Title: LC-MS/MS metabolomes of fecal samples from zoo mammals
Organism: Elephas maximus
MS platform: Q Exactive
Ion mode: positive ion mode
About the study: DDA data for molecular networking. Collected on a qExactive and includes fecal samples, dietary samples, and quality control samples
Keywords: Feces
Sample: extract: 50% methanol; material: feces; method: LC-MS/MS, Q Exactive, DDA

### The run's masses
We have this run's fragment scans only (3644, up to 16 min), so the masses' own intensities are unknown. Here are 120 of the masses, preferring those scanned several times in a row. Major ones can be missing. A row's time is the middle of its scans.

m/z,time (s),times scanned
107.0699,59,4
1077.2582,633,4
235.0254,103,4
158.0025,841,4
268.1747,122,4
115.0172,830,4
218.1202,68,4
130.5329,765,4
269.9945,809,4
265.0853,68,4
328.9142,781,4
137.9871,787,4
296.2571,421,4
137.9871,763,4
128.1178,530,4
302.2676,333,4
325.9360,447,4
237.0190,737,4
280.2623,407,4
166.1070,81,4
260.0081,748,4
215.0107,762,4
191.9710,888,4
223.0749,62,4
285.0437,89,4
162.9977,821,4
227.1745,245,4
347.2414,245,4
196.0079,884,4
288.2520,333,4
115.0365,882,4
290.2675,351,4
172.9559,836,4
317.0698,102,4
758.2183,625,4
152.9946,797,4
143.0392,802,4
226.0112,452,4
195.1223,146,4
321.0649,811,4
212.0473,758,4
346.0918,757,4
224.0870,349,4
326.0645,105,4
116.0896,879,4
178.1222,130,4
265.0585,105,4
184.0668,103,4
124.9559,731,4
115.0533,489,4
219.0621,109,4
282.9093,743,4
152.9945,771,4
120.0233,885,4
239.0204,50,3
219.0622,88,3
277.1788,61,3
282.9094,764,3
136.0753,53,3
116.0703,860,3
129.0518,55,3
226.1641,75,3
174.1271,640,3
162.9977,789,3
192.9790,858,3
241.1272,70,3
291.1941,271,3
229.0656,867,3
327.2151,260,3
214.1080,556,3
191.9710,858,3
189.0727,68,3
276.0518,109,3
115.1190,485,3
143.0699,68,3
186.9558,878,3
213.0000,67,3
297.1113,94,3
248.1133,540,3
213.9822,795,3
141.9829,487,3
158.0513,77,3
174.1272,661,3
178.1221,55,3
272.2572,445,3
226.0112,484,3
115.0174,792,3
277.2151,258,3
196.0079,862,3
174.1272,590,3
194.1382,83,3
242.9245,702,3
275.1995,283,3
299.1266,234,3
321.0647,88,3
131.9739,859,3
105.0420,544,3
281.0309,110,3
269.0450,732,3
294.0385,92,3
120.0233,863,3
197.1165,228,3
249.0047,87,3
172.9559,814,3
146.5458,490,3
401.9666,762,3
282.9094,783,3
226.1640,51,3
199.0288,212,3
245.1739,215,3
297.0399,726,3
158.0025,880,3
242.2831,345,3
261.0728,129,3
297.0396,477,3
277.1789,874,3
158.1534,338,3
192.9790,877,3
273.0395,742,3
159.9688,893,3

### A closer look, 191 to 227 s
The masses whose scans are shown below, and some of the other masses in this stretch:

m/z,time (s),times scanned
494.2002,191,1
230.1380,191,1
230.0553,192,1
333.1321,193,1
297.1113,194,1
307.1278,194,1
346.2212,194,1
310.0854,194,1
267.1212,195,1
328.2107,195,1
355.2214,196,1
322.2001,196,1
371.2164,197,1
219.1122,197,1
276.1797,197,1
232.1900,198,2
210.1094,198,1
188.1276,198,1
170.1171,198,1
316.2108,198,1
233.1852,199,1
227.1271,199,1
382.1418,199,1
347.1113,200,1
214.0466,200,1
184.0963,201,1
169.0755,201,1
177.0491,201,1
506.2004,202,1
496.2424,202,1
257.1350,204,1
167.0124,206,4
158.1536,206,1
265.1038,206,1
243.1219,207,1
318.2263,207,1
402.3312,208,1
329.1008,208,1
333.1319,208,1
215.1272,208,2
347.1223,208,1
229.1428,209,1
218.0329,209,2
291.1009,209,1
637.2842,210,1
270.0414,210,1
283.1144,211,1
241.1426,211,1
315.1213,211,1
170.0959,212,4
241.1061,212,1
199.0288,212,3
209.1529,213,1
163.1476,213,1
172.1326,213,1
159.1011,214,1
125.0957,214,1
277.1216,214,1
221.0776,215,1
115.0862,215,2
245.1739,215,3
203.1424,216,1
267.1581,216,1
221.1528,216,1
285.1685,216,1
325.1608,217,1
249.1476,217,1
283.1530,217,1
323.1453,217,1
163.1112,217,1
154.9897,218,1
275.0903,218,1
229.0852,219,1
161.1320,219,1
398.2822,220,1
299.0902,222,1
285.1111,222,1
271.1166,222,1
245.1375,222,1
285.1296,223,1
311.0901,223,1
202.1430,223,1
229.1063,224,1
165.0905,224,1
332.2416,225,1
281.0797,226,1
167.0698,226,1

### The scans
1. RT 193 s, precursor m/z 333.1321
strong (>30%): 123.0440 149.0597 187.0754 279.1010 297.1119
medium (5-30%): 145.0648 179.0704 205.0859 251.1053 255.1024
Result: Fragments: 297.1119 C18H17O4+, 279.1010 C18H15O3+, 187.0754 C12H11O2+, 149.0597 C9H9O2+. The ion is C18H21O6+. Estimated probability 1.00.

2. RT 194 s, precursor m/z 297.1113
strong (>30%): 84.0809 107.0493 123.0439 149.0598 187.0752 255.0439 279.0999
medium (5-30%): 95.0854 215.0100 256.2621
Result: Small ions: 123.0439 C7H7O2+, 107.0493 C7H7O+, 95.0854 C7H11+, 84.0809 C5H10N+. No formula scored well. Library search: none.

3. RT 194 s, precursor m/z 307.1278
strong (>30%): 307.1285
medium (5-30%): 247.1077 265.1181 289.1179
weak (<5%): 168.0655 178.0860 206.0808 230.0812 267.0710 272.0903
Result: Fragments: 289.1179 C15H17N2O4+, 265.1181 C13H17N2O4+, 247.1077 C13H15N2O3+, 230.0812 C13H12NO3+, 206.0808 C11H12NO3+, 178.0860 C10H12NO2+. Ion C15H19N2O5+, likely [M+H]+ of C15H18N2O5; structure open. Estimated probability 0.89.

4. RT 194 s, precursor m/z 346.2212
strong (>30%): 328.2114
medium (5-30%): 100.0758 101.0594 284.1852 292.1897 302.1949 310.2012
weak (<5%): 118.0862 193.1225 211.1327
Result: Assigned product ions: 328.2114 C17H30NO5+, 310.2012 C17H28NO4+, 292.1897 C17H26NO3+, 284.1852 C15H26NO4+, 101.0594 C5H9O2+, 100.0758 C5H10NO+. Ion C17H32NO6+, likely [M+H]+ of C17H31NO6; structure open. Estimated probability 0.87.

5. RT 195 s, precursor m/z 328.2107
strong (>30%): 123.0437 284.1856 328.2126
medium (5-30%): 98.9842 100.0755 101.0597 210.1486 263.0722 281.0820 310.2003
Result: Fragment formulas: 284.1856 C15H26NO4+, 123.0437 C7H7O2+. The ion is C17H30NO5+. Estimated probability 0.94.

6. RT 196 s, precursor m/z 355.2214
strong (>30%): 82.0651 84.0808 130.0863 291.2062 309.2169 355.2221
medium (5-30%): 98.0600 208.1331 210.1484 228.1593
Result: Ion formula probably C18H31N2O5+. This ion alone may not settle the call. Estimated probability 0.79.

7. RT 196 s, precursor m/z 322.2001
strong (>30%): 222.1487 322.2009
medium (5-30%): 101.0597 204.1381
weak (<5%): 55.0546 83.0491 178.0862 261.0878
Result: Assigned ions: 222.1487 C13H20NO2+, 204.1381 C13H18NO+, 101.0597 C5H9O2+, 55.0546 C4H7+. The ion is C18H28NO4+. Estimated probability 1.00.

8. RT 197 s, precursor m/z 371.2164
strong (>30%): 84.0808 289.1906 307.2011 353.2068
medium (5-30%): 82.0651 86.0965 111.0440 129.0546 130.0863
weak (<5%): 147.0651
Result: Peaks explained: 307.2011 C17H27N2O3+, 289.1906 C17H25N2O2+. The ion is C18H31N2O6+. Estimated probability 0.99.

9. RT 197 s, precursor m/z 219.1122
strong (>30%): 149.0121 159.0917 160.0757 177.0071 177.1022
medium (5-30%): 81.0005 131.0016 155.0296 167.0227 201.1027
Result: Fragments: 160.0757 C10H10NO+, 159.0917 C10H11N2+. Ion C12H15N2O2+, likely [M+H]+ of C12H14N2O2; structure open. Estimated probability 0.90.

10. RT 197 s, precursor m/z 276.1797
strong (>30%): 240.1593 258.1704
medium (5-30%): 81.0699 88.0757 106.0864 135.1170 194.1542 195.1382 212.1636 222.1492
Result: Peaks explained: 258.1704 C13H24NO4+, 240.1593 C13H22NO3+. Ion C13H26NO5+, likely [M+H]+ of C13H25NO5; structure open. Estimated probability 0.91.

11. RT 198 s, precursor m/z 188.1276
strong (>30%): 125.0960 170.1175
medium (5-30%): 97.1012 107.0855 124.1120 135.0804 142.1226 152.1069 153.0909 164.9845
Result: Losses from the precursor: H2O to 170.1175, H2O + NH3 to 153.0909, 2 H2O to 152.1069, CH2O2 to 142.1226. Assigned product ions: 170.1175 C9H16NO2+, 153.0909 C9H13O2+, 142.1226 C8H16NO+, 135.0804 C9H11O+, 125.0960 C8H13O+, 107.0855 C8H11+. [M+H]+ of C9H17NO3; best candidate, uncertain: 9-amino-9-oxononanoic acid, NC(=O)CCCCCCCC(=O)O. Estimated probability 0.53. Likely class: Fatty Acyls.
Ranked candidates for C9H17NO3 [M+H]+: 9-amino-9-oxononanoic acid, NC(=O)CCCCCCCC(=O)O (53%); 8-amino-7-oxononanoic acid, CC(N)C(=O)CCCCCC(=O)O (7%); 8-amino-2-methyl-8-oxooctanoic acid, CC(CCCCCC(N)=O)C(=O)O (5%); other (35%)

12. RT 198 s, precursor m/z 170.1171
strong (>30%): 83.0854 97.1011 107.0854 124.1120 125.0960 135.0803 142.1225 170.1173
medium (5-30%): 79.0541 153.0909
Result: Comes out with scan 11, and the two masses fit one molecule, C9H17NO3, as [M+H]+ there and [M+H-H2O]+ here. The ion is then C9H16NO2+.

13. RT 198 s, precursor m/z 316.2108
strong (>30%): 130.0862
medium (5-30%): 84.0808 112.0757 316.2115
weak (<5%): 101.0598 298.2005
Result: Fragments: 130.0862 C6H12NO2+, 112.0757 C6H10NO+, 84.0808 C5H10N+. Ion C16H30NO5+, likely [M+H]+ of C16H29NO5; structure open. Estimated probability 0.73.

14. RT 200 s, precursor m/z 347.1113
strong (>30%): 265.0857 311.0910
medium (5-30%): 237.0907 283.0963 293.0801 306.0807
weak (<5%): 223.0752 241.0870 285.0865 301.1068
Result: Fragment formulas: 311.0910 C18H15O5+, 293.0801 C18H13O4+, 283.0963 C17H15O4+, 265.0857 C17H13O3+, 237.0907 C16H13O2+, 223.0752 C15H11O2+. Ion C18H19O7+, likely [M+H]+ of C18H18O7; structure open. Estimated probability 0.93.
Ranked candidates for C18H18O7 [M+H]+: Icacenone, O=C1CC2C(CC3OC(=O)C4C3C23COC4(O)C(O)C3)c2occc21 (10%); O=C1OCC(C(O)c2ccc(O)c(O)c2)C1Cc1ccc(O)c(O)c1 (6%); O=C(O)CCCC1=C(CCCC(=O)O)C(=O)c2c(O)cccc2C1=O (3%); other (81%)

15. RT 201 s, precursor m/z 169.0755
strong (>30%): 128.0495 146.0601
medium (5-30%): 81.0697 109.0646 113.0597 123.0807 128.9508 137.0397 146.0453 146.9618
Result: Small ions: 128.0495 C9H6N+, 123.0807 C8H11O+. No formula scored well. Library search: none.

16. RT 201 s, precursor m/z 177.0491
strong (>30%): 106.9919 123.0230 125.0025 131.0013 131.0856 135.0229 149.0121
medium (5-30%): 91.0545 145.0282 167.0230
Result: Small ions: 91.0545 C7H7+. No formula scored well. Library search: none.

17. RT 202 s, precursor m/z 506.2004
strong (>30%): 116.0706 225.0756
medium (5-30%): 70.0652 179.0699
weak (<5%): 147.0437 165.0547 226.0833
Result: Ranked ion formulas (unconfirmed): C25H32NO10+, score 0.87. If C25H32NO10+: assigned ions: 225.0756 C11H13O5+, 179.0699 C10H11O3+, 165.0547 C9H9O3+, 147.0437 C9H7O2+. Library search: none.

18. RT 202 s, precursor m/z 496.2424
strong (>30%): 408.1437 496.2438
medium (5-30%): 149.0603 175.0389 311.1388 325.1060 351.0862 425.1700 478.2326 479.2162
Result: Ion C27H34N3O6+, likely [M+H]+ of C27H33N3O6; structure open. Estimated probability 0.93.
Ranked candidates for C27H33N3O6 [M+H]+: COc1ccc2cc1Oc1cc(cc(OC)c1O)C=CC(=O)NCCCCNCCCNC(=O)C=C2 (7%); COc1cc2ccc1Oc1cc(cc(OC)c1O)C=CC(=O)NCCCCNCCCNC(=O)C=C2 (in silico) (5%); COc1c2ccc(c1OC)Oc1cc(ccc1O)C=CC(=O)NCCCNCCCCNC(=O)C=C2 (4%); other (84%)

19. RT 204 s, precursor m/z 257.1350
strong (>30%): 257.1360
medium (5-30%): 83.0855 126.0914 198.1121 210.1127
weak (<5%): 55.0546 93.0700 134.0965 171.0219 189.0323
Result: Small ions: 93.0700 C7H9+, 83.0855 C6H11+, 55.0546 C4H7+. No formula scored well. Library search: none.

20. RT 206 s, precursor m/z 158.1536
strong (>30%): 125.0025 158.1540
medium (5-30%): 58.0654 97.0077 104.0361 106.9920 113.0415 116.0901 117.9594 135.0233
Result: Ion formula probably C9H20NO+. This spectrum alone may not be enough to confirm it. Much of the strong signal is not assigned to this ion.

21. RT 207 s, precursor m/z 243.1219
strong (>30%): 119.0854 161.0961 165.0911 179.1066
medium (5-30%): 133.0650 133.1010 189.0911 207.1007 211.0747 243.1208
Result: Peaks explained: 207.1007 C12H15O3+, 179.1066 C11H15O2+, 165.0911 C10H13O2+, 161.0961 C11H13O+, 133.1010 C10H13+, 119.0854 C9H11+. Ion C12H19O5+, likely [M+H]+ of C12H18O5; structure open. Estimated probability 0.92.

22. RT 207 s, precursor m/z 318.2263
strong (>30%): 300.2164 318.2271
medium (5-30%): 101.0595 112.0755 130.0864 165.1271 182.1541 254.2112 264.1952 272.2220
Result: Fragment formulas: 300.2164 C16H30NO4+, 264.1952 C16H26NO2+. Ion C16H32NO5+, likely [M+H]+ of C16H31NO5; structure open. Estimated probability 0.99.

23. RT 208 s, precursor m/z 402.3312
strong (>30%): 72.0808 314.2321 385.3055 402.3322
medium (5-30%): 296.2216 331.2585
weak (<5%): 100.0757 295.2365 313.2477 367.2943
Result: Peaks explained: 385.3055 C21H41N2O4+, 331.2585 C17H35N2O4+, 314.2321 C17H32NO4+, 72.0808 C4H10N+. Ion C21H44N3O4+, likely [M+H]+ of C21H43N3O4; structure open. Estimated probability 0.93.
Ranked candidates for C21H43N3O4 [M+H]+: NCCCCNCCCNC(=O)CC(O)CCCCCCCCCCC(=O)O (in silico) (7%); NCCCNCCCCNC(=O)CC(O)CCCCCCCCCCC(=O)O (in silico) (4%); other (89%)

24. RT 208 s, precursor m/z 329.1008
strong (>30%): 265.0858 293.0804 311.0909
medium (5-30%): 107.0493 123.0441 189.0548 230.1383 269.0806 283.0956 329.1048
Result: Assigned ions: 311.0909 C18H15O5+, 293.0804 C18H13O4+, 265.0858 C17H13O3+, 107.0493 C7H7O+. Ion C18H17O6+, likely [M+H]+ of C18H16O6; structure open. Estimated probability 0.88.
Ranked candidates for C18H16O6 [M+H]+: Americanin D, O=CC=Cc1cc(O)c2c(c1)C(CO)C(c1ccc(O)c(O)c1)O2 (7%); 2,4-bis(4-hydroxyphenyl)cyclobutane-1,3-dicarboxylic acid, O=C(O)C1C(c2ccc(O)cc2)C(C(=O)O)C1c1ccc(O)cc1 (5%); 3,4-bis(2-hydroxyphenyl)cyclobutane-1,2-dicarboxylic acid, O=C(O)C1C(C(=O)O)C(c2ccccc2O)C1c1ccccc1O (4%); other (84%)

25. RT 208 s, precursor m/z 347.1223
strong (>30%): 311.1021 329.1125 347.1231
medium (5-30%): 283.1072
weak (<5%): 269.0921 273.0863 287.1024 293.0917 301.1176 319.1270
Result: Ion C17H19N2O6+, likely [M+H]+ of C17H18N2O6; structure open. Estimated probability 0.89.
Ranked candidates for C17H18N2O6 [M+H]+: O=Cc1cc(CCC(=O)O)c(Cc2[nH]c(C=O)cc2CCC(=O)O)[nH]1 (21%); other (79%)

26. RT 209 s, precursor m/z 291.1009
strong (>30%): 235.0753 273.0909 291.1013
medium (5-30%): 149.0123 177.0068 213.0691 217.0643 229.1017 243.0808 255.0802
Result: Assigned ions: 273.0909 C19H13O2+, 243.0808 C18H11O+, 235.0753 C16H11O2+, 229.1017 C18H13+. Precursor ion composition C19H15O3+; no structure assigned.

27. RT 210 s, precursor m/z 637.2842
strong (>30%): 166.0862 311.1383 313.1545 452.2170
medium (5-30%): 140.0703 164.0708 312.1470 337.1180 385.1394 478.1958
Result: Ion C33H41N4O9+, likely [M+H]+ of C33H40N4O9; structure open. Estimated probability 0.90.
Ranked candidates for C33H40N4O9 [M+H]+: CC1=C(CCC(=O)O)C(=Cc2[nH]c(CC3NC(=O)C(C(O)CO)=C3C)c(C)c2CCC(=O)O)N=C1C=C1NC(=O)C(C)=C1CCO (in silico) (6%); Cc1c(C=O)[nH]c(Cc2[nH]c3c(c2C)C(=O)C(C(=O)O)C3c2[nH]c(CC3NC(=O)C(CO)C3C)c(C)c2CCC(=O)O)c1CCO (in silico) (4%); other (90%)

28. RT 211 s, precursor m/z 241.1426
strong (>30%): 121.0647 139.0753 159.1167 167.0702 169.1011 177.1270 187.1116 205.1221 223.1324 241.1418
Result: Assigned ions: 205.1221 C13H17O2+, 187.1116 C13H15O+, 167.0702 C9H11O3+, 159.1167 C12H15+, 139.0753 C8H11O2+, 121.0647 C8H9O+. Ion C13H21O4+, likely [M+H]+ of C13H20O4; structure open. Estimated probability 0.84.

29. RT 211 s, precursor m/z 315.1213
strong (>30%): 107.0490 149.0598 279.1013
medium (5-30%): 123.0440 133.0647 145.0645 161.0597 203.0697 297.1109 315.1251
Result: Losses from the precursor: H2O to 297.1109, 2 H2O to 279.1013. Assigned ions: 149.0598 C9H9O2+, 107.0490 C7H7O+. Ion C18H19O5+, likely [M+H]+ of C18H18O5; structure open. Estimated probability 0.96. Likely class: Furanoid lignans.
Ranked candidates for C18H18O5 [M+H]+: 4-Hydroxyenterolactone, O=C1OCC(Cc2cccc(O)c2)C1Cc1ccc(O)c(O)c1 (23%); 4'-Hydroxyenterolactone, O=C1OCC(Cc2ccc(O)c(O)c2)C1Cc1cccc(O)c1 (20%); 5-Hydroxyenterolactone, O=C1OCC(Cc2cccc(O)c2)C1Cc1cc(O)cc(O)c1 (6%); 2'-Hydroxyenterolactone, O=C1OCC(Cc2cccc(O)c2O)C1Cc1cccc(O)c1 (5%); other (46%)

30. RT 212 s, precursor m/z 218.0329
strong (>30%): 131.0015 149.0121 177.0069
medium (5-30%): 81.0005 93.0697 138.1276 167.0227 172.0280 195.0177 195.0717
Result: Reads as metal adduct ion. Estimated probability 0.84.

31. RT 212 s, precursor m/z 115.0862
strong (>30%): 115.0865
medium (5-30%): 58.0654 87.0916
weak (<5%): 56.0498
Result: Losses from the precursor: CO to 87.0916. Assigned product ions: 87.0916 C4H11N2+, 58.0654 C3H8N+, 56.0498 C3H6N+. [M+H]+ of C5H10N2O; best candidate, uncertain: 1,3-Dimethyl-2-imidazolidinone, CN1CCN(C)C1=O. Estimated probability 0.68.
Ranked candidates for C5H10N2O [M+H]+: 1,3-Dimethyl-2-imidazolidinone, CN1CCN(C)C1=O (68%); 1-methylpiperazin-2-one, CN1CCNCC1=O (7%); other (25%)

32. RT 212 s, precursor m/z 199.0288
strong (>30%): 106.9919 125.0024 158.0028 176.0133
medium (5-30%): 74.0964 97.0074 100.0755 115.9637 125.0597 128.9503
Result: Small ions: 125.0597 C7H9O2+. No formula scored well. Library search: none.

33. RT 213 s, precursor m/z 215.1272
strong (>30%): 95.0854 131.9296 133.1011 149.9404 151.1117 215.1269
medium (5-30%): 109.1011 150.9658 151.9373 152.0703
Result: Assigned ions: 151.1117 C10H15O+, 133.1011 C10H13+, 95.0854 C7H11+. Ion C11H19O4+, likely [M+H]+ of C11H18O4; structure open. Estimated probability 0.96.

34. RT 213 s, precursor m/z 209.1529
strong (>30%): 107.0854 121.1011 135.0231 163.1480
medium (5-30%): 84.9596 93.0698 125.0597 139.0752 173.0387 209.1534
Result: The ion is C13H21O2+. Estimated probability 1.00.

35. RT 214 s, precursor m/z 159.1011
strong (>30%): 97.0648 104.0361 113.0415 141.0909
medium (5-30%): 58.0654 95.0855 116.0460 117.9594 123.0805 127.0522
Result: Ion C8H15O3+, likely [M+H]+ of C8H14O3; structure open. Estimated probability 0.93.

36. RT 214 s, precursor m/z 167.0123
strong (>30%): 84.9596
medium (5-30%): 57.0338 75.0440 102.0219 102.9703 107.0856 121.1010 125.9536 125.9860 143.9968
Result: Reads as inorganic or metal-containing ion. A better scan would help confirm this. Estimated probability 0.78.

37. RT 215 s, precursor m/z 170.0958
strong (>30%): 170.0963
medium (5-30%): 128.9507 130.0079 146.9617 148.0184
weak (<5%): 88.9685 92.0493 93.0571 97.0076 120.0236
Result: Losses from the precursor: C6H6 to 92.0493. Ion formula probably C12H12N+.

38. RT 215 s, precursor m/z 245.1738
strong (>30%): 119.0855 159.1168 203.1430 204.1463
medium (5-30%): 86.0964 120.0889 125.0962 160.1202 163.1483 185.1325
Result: Small ions: 125.0962 C8H13O+, 86.0964 C5H12N+. No formula scored well. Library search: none.

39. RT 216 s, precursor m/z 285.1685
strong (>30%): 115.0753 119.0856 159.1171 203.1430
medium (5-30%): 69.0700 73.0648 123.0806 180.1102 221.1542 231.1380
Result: Losses from the precursor: 3 H2O to 231.1380, CH2O2 + H2O to 221.1542. Assigned product ions: 203.1430 C14H19O+, 159.1171 C12H15+, 119.0856 C9H11+, 115.0753 C6H11O2+. Ion C15H25O5+, likely [M+H]+ of C15H24O5; structure open. Estimated probability 0.75.

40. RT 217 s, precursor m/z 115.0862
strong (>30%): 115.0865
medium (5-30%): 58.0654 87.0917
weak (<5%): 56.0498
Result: Losses from the precursor: CO to 87.0917. Peaks explained: 87.0917 C4H11N2+, 58.0654 C3H8N+, 56.0498 C3H6N+. [M+H]+ of C5H10N2O; best candidate, uncertain: 1,3-Dimethyl-2-imidazolidinone, CN1CCN(C)C1=O. Estimated probability 0.68.
Ranked candidates for C5H10N2O [M+H]+: 1,3-Dimethyl-2-imidazolidinone, CN1CCN(C)C1=O (68%); 1-methylpiperazin-2-one, CN1CCNCC1=O (7%); other (25%)

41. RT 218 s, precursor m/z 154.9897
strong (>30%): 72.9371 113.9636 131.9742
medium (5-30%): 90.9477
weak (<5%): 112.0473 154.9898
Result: Reads as inorganic or metal-containing ion. Estimated probability 0.80.

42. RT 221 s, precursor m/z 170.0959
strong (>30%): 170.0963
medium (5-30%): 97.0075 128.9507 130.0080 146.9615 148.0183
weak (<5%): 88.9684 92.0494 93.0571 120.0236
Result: Losses from the precursor: C6H6 to 92.0494. Ion formula probably C12H12N+.

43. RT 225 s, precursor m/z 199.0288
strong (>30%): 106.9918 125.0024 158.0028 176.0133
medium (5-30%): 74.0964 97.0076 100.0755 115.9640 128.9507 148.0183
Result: No formula scored well. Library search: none.

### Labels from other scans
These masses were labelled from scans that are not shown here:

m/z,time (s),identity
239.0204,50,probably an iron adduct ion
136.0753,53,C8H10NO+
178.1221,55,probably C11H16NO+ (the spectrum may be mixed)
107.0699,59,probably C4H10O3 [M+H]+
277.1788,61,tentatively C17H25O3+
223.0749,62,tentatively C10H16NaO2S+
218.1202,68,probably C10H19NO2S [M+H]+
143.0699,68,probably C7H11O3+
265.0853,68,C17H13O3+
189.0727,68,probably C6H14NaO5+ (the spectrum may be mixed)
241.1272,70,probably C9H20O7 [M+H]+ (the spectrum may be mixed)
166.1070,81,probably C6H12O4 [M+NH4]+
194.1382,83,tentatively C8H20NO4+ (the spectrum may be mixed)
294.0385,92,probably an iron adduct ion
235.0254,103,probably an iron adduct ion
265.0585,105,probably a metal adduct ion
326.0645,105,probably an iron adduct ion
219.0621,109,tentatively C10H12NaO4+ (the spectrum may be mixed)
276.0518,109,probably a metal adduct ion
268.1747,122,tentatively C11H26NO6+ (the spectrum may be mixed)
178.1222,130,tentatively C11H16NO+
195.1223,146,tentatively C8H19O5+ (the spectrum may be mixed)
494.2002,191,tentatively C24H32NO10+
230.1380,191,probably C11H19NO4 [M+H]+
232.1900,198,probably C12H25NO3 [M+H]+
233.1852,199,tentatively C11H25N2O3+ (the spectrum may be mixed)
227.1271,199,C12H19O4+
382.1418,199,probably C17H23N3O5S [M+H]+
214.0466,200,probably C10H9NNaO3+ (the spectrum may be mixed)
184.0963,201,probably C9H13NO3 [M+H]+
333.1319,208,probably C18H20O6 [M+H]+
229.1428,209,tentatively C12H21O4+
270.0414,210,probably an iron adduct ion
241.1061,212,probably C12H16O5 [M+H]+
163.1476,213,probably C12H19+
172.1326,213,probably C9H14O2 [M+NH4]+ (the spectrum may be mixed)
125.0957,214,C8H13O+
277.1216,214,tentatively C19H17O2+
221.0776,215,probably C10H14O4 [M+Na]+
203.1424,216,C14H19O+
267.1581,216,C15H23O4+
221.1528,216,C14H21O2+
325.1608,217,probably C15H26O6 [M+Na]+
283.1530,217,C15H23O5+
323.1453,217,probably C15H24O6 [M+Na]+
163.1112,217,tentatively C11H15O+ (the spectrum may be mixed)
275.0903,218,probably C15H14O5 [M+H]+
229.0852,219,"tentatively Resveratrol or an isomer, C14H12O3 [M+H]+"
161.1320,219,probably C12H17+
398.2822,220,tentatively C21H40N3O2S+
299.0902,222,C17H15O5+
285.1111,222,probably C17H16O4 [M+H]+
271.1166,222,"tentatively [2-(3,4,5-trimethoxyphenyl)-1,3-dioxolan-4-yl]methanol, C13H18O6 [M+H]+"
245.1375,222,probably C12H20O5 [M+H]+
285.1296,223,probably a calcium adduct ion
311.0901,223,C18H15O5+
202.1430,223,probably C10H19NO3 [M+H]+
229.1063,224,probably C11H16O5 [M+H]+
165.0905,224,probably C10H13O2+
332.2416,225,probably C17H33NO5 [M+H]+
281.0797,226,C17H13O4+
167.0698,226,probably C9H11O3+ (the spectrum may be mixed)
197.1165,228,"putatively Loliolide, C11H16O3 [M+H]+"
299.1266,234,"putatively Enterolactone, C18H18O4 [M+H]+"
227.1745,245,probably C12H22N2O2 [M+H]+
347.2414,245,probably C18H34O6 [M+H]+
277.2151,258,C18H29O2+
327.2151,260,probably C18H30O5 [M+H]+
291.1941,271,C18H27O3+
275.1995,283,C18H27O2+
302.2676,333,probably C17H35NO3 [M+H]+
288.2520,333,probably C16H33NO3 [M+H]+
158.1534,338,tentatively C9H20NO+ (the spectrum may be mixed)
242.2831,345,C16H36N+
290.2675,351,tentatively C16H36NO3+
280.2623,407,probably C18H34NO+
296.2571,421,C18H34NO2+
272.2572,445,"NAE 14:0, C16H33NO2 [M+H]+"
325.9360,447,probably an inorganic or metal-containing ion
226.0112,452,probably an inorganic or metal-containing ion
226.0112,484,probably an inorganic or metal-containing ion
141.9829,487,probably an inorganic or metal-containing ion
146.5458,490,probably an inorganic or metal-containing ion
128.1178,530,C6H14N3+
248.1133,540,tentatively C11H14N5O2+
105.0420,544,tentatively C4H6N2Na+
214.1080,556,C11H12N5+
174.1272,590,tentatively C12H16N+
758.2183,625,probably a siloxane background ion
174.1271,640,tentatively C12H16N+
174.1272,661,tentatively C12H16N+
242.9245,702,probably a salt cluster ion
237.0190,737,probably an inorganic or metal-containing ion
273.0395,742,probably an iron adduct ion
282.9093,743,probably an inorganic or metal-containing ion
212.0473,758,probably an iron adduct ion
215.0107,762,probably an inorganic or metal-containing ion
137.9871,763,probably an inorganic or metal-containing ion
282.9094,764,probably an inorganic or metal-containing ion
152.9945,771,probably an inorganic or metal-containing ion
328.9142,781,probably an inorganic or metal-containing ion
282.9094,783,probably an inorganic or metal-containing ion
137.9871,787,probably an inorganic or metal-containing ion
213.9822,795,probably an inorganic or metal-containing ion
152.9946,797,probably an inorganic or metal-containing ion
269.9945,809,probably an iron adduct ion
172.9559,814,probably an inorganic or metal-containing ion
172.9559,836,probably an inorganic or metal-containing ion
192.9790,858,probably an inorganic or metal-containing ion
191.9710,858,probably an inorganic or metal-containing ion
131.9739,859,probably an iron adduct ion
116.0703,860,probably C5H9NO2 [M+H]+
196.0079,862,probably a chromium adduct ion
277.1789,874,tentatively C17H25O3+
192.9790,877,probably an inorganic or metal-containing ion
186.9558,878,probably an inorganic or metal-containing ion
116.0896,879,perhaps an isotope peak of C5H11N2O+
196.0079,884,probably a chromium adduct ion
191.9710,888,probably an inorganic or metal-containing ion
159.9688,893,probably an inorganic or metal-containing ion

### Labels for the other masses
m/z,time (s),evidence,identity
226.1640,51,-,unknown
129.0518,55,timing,probably [M+Na]+ of the molecule that gives 107.0699 (C4H10O3)
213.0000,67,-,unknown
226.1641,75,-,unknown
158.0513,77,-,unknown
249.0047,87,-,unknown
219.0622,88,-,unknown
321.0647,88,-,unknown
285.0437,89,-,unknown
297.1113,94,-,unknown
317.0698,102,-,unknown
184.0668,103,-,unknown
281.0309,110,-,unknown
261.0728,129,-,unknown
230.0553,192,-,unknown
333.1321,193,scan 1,C18H21O6+
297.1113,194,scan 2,unknown
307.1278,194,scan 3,probably C15H18N2O5 [M+H]+
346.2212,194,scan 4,probably C17H31NO6 [M+H]+
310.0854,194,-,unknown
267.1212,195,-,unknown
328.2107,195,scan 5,C17H30NO5+
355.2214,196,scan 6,tentatively C18H31N2O5+
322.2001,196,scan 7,C18H28NO4+
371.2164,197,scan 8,C18H31N2O6+
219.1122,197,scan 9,probably C12H14N2O2 [M+H]+
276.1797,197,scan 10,probably C13H25NO5 [M+H]+
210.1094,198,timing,probably [M+Na]+ of the molecule that gives 188.1276 (tentatively 9-amino-9-oxononanoic acid)
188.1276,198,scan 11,"tentatively 9-amino-9-oxononanoic acid, C9H17NO3 [M+H]+"
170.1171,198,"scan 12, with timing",probably [M+H-H2O]+ of the molecule that gives 188.1276 (tentatively 9-amino-9-oxononanoic acid)
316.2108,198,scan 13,probably C16H29NO5 [M+H]+
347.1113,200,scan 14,probably C18H18O7 [M+H]+
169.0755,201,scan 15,unknown
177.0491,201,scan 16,unknown
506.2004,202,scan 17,unknown
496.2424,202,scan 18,probably C27H33N3O6 [M+H]+
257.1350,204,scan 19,unknown
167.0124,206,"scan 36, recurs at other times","probably an inorganic or metal-containing ion (perhaps background, or a peak's tail)"
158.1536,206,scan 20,tentatively C9H20NO+ (the spectrum may be mixed)
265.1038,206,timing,probably [M+Na]+ of the molecule that gives 243.1219 (C12H18O5)
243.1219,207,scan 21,probably C12H18O5 [M+H]+
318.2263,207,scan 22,probably C16H31NO5 [M+H]+
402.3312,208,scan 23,probably C21H43N3O4 [M+H]+
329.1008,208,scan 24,probably C18H16O6 [M+H]+
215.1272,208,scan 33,probably C11H18O4 [M+H]+
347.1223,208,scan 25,probably C17H18N2O6 [M+H]+
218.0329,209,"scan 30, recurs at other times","probably a metal adduct ion (perhaps background, or a peak's tail)"
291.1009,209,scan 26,C19H15O3+
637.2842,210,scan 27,probably C33H40N4O9 [M+H]+
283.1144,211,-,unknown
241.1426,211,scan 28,probably C13H20O4 [M+H]+
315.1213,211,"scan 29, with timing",probably [M+H-H2O]+ of the molecule that gives 333.1319 (C18H20O6)
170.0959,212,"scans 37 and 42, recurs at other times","tentatively C12H12N+ (perhaps background, or a peak's tail)"
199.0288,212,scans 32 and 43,unknown
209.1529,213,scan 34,C13H21O2+
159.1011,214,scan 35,probably C8H14O3 [M+H]+
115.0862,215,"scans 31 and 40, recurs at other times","tentatively 1,3-Dimethyl-2-imidazolidinone, C5H10N2O [M+H]+ (perhaps background, or a peak's tail)"
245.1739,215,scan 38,unknown
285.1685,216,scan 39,probably C15H24O5 [M+H]+
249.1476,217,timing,probably [M+H-2H2O]+ of the molecule that gives 285.1685 (C15H24O5)
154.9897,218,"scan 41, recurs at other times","probably an inorganic or metal-containing ion (perhaps background, or a peak's tail)"
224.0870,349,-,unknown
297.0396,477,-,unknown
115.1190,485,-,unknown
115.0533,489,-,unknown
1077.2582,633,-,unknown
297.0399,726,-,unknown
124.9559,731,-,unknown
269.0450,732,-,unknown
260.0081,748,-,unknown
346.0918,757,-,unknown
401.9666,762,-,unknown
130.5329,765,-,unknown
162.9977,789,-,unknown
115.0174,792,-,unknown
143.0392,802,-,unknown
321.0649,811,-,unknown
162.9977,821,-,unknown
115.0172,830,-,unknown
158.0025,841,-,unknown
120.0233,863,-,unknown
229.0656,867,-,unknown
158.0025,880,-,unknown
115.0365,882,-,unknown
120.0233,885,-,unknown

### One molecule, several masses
- At 59 s, 2 masses probably come from one molecule, C4H10O3: 107.0699 [M+H]+ and 129.0518 [M+Na]+.
- At 198 s, 3 masses probably come from one molecule, tentatively 9-amino-9-oxononanoic acid (C9H17NO3): 188.1276 [M+H]+, 210.1094 [M+Na]+ and 170.1171 [M+H-H2O]+.
- At 207 s, 2 masses probably come from one molecule, C12H18O5: 243.1219 [M+H]+ and 265.1038 [M+Na]+.
- At 208 s, 2 masses probably come from one molecule, C18H20O6: 333.1319 [M+H]+ and 315.1213 [M+H-H2O]+.
- At 216 s, 2 masses probably come from one molecule, C15H24O5: 285.1685 [M+H]+ and 249.1476 [M+H-2H2O]+.